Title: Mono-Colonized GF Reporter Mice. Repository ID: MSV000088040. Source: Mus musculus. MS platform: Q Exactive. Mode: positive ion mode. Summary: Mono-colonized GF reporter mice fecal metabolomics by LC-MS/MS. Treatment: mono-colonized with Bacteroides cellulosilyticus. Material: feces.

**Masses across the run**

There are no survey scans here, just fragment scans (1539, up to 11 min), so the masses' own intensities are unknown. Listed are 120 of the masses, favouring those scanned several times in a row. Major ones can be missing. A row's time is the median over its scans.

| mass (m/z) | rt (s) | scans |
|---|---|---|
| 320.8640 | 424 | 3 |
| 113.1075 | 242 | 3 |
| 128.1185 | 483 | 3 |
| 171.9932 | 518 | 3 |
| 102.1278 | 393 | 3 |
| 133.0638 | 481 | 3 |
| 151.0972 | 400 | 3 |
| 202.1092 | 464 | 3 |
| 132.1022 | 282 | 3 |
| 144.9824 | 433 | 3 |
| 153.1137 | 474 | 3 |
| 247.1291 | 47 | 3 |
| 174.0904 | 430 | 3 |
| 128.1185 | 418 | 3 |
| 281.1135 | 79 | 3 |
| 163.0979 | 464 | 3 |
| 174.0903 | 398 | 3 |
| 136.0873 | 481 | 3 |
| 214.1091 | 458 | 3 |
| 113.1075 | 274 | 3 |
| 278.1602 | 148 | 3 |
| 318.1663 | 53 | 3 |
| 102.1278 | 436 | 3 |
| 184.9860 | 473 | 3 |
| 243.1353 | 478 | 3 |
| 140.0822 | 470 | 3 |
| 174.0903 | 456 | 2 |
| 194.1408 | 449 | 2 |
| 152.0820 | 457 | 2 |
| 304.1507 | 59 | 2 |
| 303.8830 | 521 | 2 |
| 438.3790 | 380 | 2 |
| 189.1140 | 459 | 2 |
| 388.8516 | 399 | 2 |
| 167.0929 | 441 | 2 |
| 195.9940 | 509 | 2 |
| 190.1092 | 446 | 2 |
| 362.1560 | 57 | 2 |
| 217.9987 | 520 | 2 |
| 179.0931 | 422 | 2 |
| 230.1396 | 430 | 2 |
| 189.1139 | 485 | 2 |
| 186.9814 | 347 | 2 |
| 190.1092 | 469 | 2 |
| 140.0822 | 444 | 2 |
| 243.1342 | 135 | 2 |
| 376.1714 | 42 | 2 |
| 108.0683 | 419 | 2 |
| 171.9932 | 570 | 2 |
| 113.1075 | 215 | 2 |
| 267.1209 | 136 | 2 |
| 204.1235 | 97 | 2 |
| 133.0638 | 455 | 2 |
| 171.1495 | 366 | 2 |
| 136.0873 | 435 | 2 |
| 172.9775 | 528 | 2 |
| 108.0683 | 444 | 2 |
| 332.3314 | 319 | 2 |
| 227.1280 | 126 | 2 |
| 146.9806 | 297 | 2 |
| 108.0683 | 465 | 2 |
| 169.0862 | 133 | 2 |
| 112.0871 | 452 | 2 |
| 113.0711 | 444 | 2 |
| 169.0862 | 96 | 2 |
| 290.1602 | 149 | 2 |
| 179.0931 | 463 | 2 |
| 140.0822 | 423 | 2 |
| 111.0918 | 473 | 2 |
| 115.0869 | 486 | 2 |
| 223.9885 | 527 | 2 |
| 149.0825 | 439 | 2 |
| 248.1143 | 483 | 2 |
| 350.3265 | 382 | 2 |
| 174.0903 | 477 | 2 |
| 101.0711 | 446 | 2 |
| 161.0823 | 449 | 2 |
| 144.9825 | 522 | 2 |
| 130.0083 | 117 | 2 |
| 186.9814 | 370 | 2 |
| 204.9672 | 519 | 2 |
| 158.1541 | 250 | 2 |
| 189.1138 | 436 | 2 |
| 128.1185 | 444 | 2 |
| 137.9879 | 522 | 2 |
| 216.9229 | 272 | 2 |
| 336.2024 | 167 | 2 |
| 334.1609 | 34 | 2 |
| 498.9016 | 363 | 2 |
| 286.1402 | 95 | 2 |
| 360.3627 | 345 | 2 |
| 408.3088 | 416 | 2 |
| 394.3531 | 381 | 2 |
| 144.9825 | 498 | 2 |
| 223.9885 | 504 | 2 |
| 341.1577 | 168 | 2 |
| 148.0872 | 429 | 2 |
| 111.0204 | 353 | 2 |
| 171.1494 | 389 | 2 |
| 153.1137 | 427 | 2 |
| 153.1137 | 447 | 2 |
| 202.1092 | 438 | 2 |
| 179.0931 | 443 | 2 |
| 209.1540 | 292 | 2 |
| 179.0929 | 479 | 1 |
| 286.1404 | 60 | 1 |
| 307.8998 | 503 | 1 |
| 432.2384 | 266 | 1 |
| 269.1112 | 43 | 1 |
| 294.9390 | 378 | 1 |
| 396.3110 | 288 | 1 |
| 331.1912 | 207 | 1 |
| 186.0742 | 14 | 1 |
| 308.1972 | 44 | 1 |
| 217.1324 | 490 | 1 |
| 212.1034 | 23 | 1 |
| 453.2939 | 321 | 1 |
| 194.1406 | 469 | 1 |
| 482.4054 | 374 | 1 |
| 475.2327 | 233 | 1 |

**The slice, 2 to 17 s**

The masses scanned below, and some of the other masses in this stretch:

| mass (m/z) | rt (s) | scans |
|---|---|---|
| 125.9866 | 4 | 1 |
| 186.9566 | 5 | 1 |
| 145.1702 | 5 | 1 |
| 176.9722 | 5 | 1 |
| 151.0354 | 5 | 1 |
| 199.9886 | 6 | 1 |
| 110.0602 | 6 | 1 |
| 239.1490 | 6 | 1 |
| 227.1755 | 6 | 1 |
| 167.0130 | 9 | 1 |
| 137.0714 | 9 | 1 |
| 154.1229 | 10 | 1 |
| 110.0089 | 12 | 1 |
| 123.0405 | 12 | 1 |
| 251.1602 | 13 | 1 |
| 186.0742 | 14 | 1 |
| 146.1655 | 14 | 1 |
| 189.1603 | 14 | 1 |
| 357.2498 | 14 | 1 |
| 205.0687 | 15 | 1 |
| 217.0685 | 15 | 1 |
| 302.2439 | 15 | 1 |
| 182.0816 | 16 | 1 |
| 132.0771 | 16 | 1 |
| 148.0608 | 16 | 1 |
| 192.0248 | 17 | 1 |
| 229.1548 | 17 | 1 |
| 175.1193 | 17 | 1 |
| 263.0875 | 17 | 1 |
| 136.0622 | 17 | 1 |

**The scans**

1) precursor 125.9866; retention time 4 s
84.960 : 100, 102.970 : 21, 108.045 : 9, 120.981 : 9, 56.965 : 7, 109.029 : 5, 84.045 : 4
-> Reads as calcium adduct ion (CaC3H4NO2+). Confidence 0.65.

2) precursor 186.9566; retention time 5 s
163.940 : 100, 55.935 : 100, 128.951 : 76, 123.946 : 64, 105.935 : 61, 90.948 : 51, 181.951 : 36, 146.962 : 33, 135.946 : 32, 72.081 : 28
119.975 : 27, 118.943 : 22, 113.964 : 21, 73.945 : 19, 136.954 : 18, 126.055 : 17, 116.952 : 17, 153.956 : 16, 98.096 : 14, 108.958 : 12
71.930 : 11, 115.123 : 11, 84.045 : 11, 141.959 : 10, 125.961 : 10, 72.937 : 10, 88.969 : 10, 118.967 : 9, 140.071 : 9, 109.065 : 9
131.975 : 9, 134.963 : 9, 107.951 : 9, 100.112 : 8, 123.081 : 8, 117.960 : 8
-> Likely inorganic or metal-containing ion. Confidence 0.80.

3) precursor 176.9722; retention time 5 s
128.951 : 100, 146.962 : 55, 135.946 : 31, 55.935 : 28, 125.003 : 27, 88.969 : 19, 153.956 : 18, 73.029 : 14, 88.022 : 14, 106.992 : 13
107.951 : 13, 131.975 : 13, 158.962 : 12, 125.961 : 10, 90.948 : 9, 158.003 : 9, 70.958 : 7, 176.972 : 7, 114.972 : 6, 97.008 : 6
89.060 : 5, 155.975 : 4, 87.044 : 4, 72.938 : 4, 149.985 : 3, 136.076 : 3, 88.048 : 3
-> Likely inorganic or metal-containing ion. Confidence 0.80.

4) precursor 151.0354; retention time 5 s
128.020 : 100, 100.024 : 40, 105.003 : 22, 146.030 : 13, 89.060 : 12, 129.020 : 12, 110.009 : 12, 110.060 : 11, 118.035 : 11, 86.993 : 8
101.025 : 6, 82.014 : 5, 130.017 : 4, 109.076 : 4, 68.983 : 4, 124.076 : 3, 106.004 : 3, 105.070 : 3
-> Reads as magnesium adduct ion (MgC5H7N2O2+). Confidence 0.79.

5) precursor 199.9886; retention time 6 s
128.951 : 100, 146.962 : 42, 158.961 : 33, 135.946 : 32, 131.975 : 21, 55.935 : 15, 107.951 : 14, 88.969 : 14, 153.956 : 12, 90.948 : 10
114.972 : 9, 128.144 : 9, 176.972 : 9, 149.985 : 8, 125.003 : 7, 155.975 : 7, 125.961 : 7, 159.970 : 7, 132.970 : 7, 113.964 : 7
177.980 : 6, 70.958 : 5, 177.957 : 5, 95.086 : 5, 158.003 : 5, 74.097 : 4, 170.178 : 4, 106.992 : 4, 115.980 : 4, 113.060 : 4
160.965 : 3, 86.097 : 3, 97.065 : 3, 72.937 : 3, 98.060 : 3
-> Likely inorganic or metal-containing ion. Confidence 0.80.

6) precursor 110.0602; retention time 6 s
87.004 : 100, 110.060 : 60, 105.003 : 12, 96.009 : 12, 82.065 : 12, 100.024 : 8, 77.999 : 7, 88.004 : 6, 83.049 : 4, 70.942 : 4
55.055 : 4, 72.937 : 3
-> Composition C6H8NO+; not identified further. This scan alone may not settle the call. Some main peaks are unassigned, so the spectrum may be mixed.

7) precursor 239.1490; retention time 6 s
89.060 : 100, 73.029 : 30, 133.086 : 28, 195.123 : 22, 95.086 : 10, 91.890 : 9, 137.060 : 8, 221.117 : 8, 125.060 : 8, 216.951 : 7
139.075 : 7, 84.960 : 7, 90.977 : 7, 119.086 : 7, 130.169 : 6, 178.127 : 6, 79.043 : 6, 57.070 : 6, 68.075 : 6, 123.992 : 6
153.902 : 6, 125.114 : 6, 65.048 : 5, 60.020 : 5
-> Tentatively pentaethylene glycol, OCCOCCOCCOCCOCCO (C10H22O6, [M+H]+). Confidence 0.57.
Chance of each structure for C10H22O6 [M+H]+:
  pentaethylene glycol, OCCOCCOCCOCCOCCO (0.57)
  something else (0.43)
Peak formulas, by exact mass:
  195.123 C8H19O5+ loss of C2H4O
  139.075 C8H11O2+
  137.060 C8H9O2+
  133.086 C6H13O3+
  125.060 C7H9O2+
  119.086 C9H11+
  95.086 C7H11+
  89.060 C4H9O2+
  73.029 C3H5O2+
  57.070 C4H9+

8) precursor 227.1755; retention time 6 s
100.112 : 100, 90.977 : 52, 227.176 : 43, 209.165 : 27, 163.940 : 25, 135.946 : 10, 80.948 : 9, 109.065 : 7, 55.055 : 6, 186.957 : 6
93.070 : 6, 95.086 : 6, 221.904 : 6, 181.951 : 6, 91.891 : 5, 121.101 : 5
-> Best ion formula, uncertain: C12H23N2O2+. Confidence 0.81.
Chance of each structure for C12H22N2O2 [M+H]+:
  1,8-diazacyclotetradecane-2,7-dione, O=C1CCCCC(=O)NCCCCCCN1 (0.24)
  something else (0.76)
Peak formulas, by exact mass:
  227.176 precursor
  209.165 C12H21N2O+ loss of H2O
  121.101 C9H13+
  109.065 C7H9O+
  100.112 C6H14N+
  95.086 C7H11+
  93.070 C7H9+
  55.055 C4H7+

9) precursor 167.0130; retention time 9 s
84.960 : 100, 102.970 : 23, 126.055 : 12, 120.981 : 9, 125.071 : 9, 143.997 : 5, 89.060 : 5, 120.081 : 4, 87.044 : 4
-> Reads as calcium adduct ion (CaC5H7N2O2+). Confidence 0.65.

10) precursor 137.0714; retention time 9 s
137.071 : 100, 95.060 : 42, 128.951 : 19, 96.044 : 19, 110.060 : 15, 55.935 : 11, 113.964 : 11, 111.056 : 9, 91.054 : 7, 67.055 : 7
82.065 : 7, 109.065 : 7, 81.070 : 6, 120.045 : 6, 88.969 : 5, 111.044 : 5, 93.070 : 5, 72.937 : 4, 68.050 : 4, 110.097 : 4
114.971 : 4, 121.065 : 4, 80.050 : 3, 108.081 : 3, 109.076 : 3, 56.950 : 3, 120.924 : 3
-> Best ion formula, uncertain: C7H9N2O+. This scan alone may not settle the call. Confidence 0.89.
Peak formulas, by exact mass:
  137.071 precursor
  120.045 C7H6NO+ loss of NH3
  111.056 C5H7N2O+ loss of C2H2
  110.060 C6H8NO+ loss of HCN
  109.076 C6H9N2+ loss of CO
  96.044 C5H6NO+ loss of C2H3N
  95.060 C5H7N2+ loss of C2H2O
  82.065 C5H8N+ loss of C2HNO
  81.070 C6H9+ loss of CN2O
  80.050 C5H6N+ loss of C2H3NO
  68.050 C4H6N+ loss of C3H3NO
  67.055 C5H7+ loss of C2H2N2O

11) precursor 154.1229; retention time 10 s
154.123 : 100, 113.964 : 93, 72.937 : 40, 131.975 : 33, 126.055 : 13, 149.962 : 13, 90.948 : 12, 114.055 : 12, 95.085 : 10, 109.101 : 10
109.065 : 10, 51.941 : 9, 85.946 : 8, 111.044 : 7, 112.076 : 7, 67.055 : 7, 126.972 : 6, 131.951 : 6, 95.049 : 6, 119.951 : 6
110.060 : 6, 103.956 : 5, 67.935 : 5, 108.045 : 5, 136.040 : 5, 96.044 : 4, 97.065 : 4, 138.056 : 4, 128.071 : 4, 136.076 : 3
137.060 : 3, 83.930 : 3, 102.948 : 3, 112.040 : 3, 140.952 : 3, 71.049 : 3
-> Best ion formula, uncertain: C9H16NO+. This scan alone may not settle the call. Some main peaks are unassigned, so the spectrum may be mixed.

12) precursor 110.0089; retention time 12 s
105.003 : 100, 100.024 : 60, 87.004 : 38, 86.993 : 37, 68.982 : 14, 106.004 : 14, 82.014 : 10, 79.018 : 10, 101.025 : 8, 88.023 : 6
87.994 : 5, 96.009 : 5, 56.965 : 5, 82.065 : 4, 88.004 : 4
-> Reads as magnesium adduct ion (MgC3H4NO2+). Confidence 0.88.

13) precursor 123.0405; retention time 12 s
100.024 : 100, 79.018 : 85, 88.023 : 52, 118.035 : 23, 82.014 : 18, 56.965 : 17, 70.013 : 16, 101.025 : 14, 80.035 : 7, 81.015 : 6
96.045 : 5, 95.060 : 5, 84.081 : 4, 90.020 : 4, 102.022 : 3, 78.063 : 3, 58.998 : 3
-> Reads as magnesium adduct ion (MgC4H7N2O+). This scan alone may not settle the call. Confidence 0.90.

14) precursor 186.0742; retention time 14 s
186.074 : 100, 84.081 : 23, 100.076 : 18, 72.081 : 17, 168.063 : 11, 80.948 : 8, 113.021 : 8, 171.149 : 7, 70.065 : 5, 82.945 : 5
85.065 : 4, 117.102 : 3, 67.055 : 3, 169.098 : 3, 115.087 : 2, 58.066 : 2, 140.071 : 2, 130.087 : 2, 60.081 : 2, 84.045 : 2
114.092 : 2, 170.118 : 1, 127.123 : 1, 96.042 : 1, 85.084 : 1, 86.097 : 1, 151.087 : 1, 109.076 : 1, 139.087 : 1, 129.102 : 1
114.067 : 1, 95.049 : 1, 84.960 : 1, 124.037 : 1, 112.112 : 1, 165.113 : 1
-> Best ion formula, uncertain: C6H13NNaO4+. Another ion of the same compound would help confirm this. Confidence 0.73.
Peak formulas, by exact mass:
  186.074 precursor
  168.063 C6H11NNaO3+ loss of H2O
  113.021 C3H6NaO3+ loss of C3H7NO
  100.076 C5H10NO+ loss of CH3NaO3
  96.042 C3H7NNaO+ loss of C3H6O3
  85.065 C5H9O+
  84.081 C5H10N+
  84.045 C4H6NO+
  72.081 C4H10N+
  70.065 C4H8N+
  67.055 C5H7+
  60.081 C3H10N+
  58.066 C3H8N+

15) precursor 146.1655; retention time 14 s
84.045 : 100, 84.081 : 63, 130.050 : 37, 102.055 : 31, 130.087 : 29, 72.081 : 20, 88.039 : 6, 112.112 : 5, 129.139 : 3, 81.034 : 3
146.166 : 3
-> Composition C7H20N3+; not identified further. Some main peaks are unassigned, so the spectrum may be mixed.

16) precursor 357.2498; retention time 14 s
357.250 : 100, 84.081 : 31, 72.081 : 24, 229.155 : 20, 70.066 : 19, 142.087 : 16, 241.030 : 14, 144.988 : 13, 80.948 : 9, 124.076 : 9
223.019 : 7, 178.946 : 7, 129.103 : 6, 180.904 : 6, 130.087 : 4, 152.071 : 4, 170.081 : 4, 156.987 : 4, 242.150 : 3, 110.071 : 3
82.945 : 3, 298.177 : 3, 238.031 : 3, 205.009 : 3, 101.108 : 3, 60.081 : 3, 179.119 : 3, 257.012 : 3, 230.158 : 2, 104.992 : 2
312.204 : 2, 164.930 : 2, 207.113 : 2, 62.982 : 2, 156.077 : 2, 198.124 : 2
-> Best ion formula, uncertain: C17H33N4O4+. This scan alone may not settle the call. Confidence 0.75.
Chance of each structure for C17H32N4O4 [M+H]+:
  Leu-Lys-Pro, CC(C)CC(N)C(=O)NC(CCCCN)C(=O)N1CCCC1C(=O)O (0.03)
  Pro-Lys-Ile, CCC(C)C(NC(=O)C(CCCCN)NC(=O)C1CCCN1)C(=O)O (0.03)
  Lys-Pro-Ile, CCC(C)C(NC(=O)C1CCCN1C(=O)C(N)CCCCN)C(=O)O (0.03)
  Lys-Ile-Pro, CCC(C)C(NC(=O)C(N)CCCCN)C(=O)N1CCCC1C(=O)O (0.03)
  something else (0.88)
Peak formulas, by exact mass:
  357.250 precursor
  298.177 C14H24N3O4+ loss of C3H9N
  242.150 C11H20N3O3+
  229.155 C11H21N2O3+
  198.124 C9H16N3O2+
  179.119 C10H15N2O+
  170.081 C8H12NO3+
  156.077 C6H10N3O2+
  152.071 C8H10NO2+
  142.087 C7H12NO2+
  130.087 C6H12NO2+
  129.103 C6H13N2O+
  124.076 C7H10NO+
  110.071 C5H8N3+
  101.108 C5H13N2+
  84.081 C5H10N+
  72.081 C4H10N+
  70.066 C4H8N+
  60.081 C3H10N+

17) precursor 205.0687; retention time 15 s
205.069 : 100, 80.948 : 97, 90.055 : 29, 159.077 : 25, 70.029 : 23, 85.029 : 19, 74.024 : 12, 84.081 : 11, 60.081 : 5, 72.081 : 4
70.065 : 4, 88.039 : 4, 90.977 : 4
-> Small ions: 159.077 C6H11N2O3+, 84.081 C5H10N+, 74.024 C2H4NO2+, 70.029 C3H4NO+.

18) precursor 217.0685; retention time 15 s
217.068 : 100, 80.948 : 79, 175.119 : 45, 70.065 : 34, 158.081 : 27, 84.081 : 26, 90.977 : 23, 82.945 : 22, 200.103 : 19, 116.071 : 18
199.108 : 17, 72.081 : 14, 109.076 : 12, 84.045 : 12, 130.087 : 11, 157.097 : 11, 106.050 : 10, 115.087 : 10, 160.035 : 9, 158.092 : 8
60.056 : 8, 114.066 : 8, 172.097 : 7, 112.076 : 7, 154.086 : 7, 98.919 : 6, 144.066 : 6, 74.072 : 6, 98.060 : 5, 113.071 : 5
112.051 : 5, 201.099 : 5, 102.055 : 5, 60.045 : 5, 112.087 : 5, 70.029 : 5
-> Small ions: 144.066 C6H10NO3+, 114.066 C4H8N3O+, 113.071 C5H9N2O+, 112.076 C6H10NO+, 112.051 C4H6N3O+, 109.076 C6H9N2+, 106.050 C3H8NO3+, 98.060 C5H8NO+, 84.045 C4H6NO+, 74.072 C2H8N3+, 70.065 C4H8N+, 70.029 C3H4NO+, 60.045 C2H6NO+.

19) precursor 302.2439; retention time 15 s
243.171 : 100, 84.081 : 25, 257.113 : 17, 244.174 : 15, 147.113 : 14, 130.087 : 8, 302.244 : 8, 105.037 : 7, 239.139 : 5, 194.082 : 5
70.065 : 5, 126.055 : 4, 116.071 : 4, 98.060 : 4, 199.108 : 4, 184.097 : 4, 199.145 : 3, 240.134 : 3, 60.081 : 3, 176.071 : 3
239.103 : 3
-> Best ion formula, uncertain: C15H32N3O3+. Confidence 0.77.
Peak formulas, by exact mass:
  302.244 precursor
  243.171 C12H23N2O3+ loss of C3H9N
  147.113 C6H15N2O2+
  130.087 C6H12NO2+
  126.055 C6H8NO2+
  116.071 C5H10NO2+
  84.081 C5H10N+
  70.065 C4H8N+

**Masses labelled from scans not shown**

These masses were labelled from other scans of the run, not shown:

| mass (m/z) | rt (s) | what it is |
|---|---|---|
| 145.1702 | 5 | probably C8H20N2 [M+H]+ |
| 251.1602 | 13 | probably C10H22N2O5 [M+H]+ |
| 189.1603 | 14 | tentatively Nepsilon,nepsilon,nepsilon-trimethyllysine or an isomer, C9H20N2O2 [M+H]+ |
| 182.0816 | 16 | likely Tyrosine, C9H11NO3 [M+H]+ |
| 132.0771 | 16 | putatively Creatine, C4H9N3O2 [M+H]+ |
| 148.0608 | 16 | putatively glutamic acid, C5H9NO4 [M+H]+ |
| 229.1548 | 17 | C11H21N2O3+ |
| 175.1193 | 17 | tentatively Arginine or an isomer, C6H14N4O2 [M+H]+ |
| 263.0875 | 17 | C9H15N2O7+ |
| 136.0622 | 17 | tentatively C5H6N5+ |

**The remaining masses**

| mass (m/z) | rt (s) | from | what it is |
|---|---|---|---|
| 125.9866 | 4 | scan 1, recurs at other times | probably a calcium adduct ion (perhaps background, or a peak's tail) |
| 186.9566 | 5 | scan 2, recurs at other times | probably an inorganic or metal-containing ion (perhaps background, or a peak's tail) |
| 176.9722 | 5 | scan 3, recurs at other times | probably an inorganic or metal-containing ion (perhaps background, or a peak's tail) |
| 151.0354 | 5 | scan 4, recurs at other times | probably a magnesium adduct ion (perhaps background, or a peak's tail) |
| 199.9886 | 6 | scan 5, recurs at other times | probably an inorganic or metal-containing ion (perhaps background, or a peak's tail) |
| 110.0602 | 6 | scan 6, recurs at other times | probably C6H8NO+ (the spectrum may be mixed) (perhaps background, or a peak's tail) |
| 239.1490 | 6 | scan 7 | tentatively pentaethylene glycol, C10H22O6 [M+H]+, usually a lab contaminant |
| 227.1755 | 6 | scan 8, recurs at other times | tentatively C12H23N2O2+ (perhaps background, or a peak's tail) |
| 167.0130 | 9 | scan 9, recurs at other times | probably a calcium adduct ion (perhaps background, or a peak's tail) |
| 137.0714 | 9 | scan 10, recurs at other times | tentatively C7H9N2O+ (perhaps background, or a peak's tail) |
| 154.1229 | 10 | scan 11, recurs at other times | tentatively C9H16NO+ (the spectrum may be mixed) (perhaps background, or a peak's tail) |
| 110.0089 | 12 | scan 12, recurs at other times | probably a magnesium adduct ion (perhaps background, or a peak's tail) |
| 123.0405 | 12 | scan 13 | probably a magnesium adduct ion |
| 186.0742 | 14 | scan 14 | tentatively C6H13NNaO4+ |
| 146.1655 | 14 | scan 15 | probably C7H20N3+ (the spectrum may be mixed) |
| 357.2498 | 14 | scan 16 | tentatively C17H33N4O4+ |
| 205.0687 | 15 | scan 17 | unlabelled |
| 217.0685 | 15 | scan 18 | unlabelled |
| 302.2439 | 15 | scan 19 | tentatively C15H32N3O3+ |
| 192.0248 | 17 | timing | probably [M+2Na-H]+ of the molecule that gives 148.0608 (putatively glutamic acid) |

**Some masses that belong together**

- At 16 s, 2 masses probably come from one molecule, putatively glutamic acid (C5H9NO4): 148.0608 [M+H]+ and 192.0248 [M+2Na-H]+.